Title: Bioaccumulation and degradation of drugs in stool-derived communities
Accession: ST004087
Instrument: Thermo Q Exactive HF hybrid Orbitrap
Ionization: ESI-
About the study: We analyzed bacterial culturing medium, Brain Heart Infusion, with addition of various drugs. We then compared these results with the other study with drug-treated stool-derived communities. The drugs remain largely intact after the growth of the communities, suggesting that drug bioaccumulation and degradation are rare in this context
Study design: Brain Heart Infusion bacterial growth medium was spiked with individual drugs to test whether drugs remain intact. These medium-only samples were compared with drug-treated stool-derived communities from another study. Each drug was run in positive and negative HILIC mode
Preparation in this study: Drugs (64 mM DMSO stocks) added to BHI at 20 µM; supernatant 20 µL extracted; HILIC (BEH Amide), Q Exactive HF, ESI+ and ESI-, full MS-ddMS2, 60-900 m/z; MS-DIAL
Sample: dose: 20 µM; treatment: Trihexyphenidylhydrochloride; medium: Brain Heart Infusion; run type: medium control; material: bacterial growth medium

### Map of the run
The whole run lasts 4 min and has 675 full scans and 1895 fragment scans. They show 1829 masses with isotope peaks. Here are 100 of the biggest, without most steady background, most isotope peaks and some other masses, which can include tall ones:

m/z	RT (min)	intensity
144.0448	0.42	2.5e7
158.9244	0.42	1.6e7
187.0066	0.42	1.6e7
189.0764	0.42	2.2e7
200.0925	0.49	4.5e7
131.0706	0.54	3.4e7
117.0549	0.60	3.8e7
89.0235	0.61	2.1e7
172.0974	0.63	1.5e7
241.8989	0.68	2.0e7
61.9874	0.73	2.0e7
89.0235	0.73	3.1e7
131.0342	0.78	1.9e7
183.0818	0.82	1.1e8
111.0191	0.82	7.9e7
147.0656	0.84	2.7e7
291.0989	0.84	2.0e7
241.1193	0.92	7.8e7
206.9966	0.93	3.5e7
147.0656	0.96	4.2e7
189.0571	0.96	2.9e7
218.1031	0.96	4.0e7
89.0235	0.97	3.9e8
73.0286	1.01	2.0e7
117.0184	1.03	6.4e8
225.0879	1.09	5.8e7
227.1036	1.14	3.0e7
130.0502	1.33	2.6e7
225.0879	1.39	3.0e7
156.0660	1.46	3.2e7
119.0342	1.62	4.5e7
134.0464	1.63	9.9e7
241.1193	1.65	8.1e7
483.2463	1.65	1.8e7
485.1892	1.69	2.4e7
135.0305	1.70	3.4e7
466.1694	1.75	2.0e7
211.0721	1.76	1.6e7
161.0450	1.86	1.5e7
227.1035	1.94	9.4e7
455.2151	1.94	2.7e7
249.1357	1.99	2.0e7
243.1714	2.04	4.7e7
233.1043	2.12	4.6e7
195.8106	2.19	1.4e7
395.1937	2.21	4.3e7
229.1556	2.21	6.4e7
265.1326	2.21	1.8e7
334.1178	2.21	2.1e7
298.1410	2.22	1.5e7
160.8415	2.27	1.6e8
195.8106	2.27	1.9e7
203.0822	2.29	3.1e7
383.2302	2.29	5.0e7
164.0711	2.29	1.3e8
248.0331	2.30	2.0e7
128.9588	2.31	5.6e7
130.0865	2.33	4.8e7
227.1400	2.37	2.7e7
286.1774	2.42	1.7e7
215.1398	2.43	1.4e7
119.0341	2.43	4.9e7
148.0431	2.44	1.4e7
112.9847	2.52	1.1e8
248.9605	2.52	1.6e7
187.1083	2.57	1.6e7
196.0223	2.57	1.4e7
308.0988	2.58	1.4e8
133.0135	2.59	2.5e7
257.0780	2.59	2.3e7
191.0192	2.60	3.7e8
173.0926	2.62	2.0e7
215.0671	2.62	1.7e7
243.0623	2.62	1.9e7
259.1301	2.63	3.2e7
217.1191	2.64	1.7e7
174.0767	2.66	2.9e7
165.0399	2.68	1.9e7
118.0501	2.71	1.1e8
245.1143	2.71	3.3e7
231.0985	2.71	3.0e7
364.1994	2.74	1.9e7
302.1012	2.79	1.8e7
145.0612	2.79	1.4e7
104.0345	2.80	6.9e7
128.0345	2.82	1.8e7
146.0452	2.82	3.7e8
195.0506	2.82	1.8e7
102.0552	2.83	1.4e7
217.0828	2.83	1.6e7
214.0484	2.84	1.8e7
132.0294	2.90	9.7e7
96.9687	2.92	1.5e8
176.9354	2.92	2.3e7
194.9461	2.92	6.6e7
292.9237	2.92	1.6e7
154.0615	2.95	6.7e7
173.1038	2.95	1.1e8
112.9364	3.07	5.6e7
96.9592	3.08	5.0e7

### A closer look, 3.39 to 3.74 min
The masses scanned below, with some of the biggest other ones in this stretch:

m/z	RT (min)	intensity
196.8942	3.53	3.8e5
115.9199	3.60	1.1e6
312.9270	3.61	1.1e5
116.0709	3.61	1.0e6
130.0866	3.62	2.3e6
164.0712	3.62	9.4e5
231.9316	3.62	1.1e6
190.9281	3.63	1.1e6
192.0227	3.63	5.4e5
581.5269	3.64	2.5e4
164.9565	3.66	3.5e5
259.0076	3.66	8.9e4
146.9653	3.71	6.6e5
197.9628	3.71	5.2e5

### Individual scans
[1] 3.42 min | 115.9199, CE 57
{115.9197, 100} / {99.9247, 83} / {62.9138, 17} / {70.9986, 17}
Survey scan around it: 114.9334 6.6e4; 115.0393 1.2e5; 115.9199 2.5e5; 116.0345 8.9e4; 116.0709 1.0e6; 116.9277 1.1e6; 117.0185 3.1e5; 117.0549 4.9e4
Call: Reads as inorganic or metal-containing ion. This scan alone may not settle the call. Estimated probability 0.78. The spectrum may be mixed.

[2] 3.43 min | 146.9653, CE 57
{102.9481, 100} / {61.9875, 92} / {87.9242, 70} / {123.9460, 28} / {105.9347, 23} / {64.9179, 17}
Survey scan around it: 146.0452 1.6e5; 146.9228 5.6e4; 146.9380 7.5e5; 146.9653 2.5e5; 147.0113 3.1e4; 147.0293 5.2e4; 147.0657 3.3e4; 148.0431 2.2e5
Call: Reads as inorganic or metal-containing ion. Estimated probability 0.80. The spectrum may be mixed.

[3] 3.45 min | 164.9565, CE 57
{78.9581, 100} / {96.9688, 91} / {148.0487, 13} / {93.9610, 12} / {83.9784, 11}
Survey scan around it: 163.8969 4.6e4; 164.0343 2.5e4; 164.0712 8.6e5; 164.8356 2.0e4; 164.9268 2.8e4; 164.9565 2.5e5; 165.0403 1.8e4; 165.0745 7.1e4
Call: [M-H]- of CH2F3O4P; best candidate, uncertain: trifluoromethyl dihydrogen phosphate, O=P(O)(O)OC(F)(F)F.

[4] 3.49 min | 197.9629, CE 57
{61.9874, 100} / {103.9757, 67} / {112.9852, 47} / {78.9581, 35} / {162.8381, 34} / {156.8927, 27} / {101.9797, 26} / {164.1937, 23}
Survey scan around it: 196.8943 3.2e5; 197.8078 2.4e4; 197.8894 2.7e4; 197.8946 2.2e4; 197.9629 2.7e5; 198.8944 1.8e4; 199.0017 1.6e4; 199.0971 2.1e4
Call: Reads as inorganic or metal-containing ion. Estimated probability 0.80.

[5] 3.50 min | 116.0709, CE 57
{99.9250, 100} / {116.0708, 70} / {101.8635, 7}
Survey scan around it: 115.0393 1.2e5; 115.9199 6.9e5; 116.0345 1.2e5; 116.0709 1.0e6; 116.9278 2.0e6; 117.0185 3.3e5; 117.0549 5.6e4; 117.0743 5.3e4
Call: Tentative composition C5H10NO2-. This scan alone may not settle the call.

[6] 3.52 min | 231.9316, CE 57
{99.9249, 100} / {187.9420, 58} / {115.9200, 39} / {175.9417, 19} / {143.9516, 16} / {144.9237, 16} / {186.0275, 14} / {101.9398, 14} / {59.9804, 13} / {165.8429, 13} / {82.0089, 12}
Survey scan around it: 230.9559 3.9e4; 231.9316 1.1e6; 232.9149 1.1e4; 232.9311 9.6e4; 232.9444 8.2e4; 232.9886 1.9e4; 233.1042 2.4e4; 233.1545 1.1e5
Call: Reads as inorganic or metal-containing ion. Estimated probability 0.80.

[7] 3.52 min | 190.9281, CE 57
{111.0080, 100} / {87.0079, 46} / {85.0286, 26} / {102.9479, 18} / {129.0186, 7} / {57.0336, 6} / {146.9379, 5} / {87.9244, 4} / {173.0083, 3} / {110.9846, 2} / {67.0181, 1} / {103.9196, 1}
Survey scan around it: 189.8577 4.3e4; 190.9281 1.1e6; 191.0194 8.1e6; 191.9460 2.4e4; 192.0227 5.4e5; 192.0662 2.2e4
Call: Reads as inorganic or metal-containing ion. This scan alone may not settle the call. Estimated probability 0.78. The spectrum may be mixed.

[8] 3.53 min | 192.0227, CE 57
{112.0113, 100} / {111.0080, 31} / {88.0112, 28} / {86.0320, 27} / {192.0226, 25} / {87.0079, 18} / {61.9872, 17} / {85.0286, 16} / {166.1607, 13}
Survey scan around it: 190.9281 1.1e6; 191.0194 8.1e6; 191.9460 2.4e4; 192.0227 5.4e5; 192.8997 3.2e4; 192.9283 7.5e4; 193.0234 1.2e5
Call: Composition C6H7O7-; not identified further. The selected precursor is its M+1 isotope peak.

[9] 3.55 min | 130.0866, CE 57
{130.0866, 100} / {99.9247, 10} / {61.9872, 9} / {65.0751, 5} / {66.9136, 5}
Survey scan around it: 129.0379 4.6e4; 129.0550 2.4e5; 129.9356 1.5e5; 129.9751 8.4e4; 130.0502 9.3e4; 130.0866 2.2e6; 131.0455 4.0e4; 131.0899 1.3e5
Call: Tentative composition C6H12NO2-.

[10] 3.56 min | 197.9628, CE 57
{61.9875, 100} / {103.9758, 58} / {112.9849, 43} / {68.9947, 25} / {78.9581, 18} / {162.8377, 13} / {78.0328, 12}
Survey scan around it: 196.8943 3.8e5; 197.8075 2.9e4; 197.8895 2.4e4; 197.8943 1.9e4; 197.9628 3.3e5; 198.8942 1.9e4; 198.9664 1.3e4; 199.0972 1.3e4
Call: Probably not a sample metabolite as such: salt cluster ion, C2NO5F3Na-. Estimated probability 0.97.

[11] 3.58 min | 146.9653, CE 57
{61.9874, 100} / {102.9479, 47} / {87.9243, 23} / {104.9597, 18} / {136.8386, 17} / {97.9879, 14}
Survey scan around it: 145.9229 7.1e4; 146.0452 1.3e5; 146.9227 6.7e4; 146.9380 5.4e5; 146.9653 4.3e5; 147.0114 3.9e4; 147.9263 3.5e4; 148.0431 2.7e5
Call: Reads as inorganic or metal-containing ion. This scan alone may not settle the call. Estimated probability 0.78. The spectrum may be mixed.

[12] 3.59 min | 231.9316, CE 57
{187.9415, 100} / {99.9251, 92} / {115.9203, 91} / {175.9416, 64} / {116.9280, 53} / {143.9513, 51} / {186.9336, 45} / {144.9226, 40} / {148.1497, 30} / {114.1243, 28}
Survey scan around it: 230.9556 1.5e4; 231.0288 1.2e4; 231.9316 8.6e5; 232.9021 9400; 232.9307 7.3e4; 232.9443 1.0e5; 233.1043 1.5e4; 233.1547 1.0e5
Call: Reads as inorganic or metal-containing ion. Estimated probability 0.80.

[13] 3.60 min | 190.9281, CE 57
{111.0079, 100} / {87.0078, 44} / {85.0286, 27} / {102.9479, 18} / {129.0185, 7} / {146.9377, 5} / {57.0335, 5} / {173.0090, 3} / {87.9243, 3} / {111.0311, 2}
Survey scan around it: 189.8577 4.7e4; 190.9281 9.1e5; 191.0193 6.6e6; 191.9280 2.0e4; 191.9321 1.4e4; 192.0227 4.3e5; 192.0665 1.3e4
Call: Reads as inorganic or metal-containing ion. This scan alone may not settle the call. Estimated probability 0.78. The spectrum may be mixed.

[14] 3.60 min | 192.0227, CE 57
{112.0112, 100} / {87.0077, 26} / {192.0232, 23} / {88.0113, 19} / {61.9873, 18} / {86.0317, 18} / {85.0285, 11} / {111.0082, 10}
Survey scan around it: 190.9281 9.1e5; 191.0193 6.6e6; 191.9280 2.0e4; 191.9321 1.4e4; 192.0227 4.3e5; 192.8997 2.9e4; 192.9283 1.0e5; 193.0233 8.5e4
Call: Composition C6H7O7-; not identified further. The selected precursor is its M+1 isotope peak.

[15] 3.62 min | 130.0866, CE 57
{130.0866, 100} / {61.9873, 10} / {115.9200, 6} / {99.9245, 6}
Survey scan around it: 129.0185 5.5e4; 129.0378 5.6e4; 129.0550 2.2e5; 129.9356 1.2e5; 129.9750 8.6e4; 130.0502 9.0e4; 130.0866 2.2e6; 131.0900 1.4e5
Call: Tentative composition C6H12NO2-.

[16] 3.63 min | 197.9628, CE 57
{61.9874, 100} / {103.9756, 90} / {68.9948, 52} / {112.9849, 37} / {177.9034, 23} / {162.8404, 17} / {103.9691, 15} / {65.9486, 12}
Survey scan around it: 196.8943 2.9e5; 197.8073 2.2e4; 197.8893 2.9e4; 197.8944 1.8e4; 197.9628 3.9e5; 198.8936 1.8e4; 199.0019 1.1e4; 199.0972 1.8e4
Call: Probably not a sample metabolite as such: salt cluster ion, C2NO5F3Na-. Estimated probability 0.97.

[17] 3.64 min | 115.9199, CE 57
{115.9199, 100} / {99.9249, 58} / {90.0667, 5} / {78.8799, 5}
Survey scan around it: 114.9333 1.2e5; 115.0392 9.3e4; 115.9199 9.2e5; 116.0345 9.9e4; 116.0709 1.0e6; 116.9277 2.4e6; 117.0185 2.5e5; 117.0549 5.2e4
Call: Reads as inorganic or metal-containing ion. This scan alone may not settle the call. Estimated probability 0.78. The spectrum may be mixed.

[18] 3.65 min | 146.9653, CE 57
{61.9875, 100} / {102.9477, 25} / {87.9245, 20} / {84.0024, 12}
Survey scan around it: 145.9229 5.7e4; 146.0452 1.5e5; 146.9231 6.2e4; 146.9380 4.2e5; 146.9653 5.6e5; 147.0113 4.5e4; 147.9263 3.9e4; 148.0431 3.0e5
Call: Reads as inorganic or metal-containing ion. This scan alone may not settle the call. Estimated probability 0.78. The spectrum may be mixed.

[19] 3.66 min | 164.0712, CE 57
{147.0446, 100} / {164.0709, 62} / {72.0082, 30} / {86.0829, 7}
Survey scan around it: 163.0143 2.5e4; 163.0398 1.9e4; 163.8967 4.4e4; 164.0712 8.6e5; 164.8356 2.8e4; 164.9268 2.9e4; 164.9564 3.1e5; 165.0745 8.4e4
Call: Likely formula C9H11NO2 ([M-H]-, ion C9H10NO2-). Estimated probability 0.78.
Assigned peaks: 72.0082 C2H2NO2- (loss of C7H8); 147.0446 C9H7O2- (loss of NH3); 164.0709 C9H10NO2- precursor
Possible structures for C9H11NO2 [M-H]- (probability): Phenylalanine, NC(Cc1ccccc1)C(=O)O: 0.30; none of these: 0.70

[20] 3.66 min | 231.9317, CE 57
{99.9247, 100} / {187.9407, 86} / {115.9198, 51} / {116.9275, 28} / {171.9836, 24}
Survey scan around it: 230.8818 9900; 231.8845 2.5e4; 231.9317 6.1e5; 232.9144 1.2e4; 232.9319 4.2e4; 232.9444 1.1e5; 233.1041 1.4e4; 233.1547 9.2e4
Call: Reads as inorganic or metal-containing ion. Estimated probability 0.65.

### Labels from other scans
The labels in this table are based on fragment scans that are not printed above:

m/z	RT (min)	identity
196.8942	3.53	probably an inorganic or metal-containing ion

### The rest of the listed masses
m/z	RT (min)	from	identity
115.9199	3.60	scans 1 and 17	probably an inorganic or metal-containing ion
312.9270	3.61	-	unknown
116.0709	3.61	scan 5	tentatively C5H10NO2-
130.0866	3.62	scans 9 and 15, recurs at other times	tentatively C6H12NO2- (perhaps background, or a peak's tail)
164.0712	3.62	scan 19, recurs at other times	probably C9H11NO2 [M-H]- (perhaps background, or a peak's tail)
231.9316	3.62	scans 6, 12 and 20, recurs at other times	probably an inorganic or metal-containing ion (perhaps background, or a peak's tail)
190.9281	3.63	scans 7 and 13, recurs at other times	probably an inorganic or metal-containing ion (perhaps background, or a peak's tail)
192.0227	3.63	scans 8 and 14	perhaps an isotope peak of C6H7O7-
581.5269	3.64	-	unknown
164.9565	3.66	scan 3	tentatively trifluoromethyl dihydrogen phosphate, CH2F3O4P [M-H]-
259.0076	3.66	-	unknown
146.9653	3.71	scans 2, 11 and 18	probably an inorganic or metal-containing ion
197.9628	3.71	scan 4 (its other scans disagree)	probably an inorganic or metal-containing ion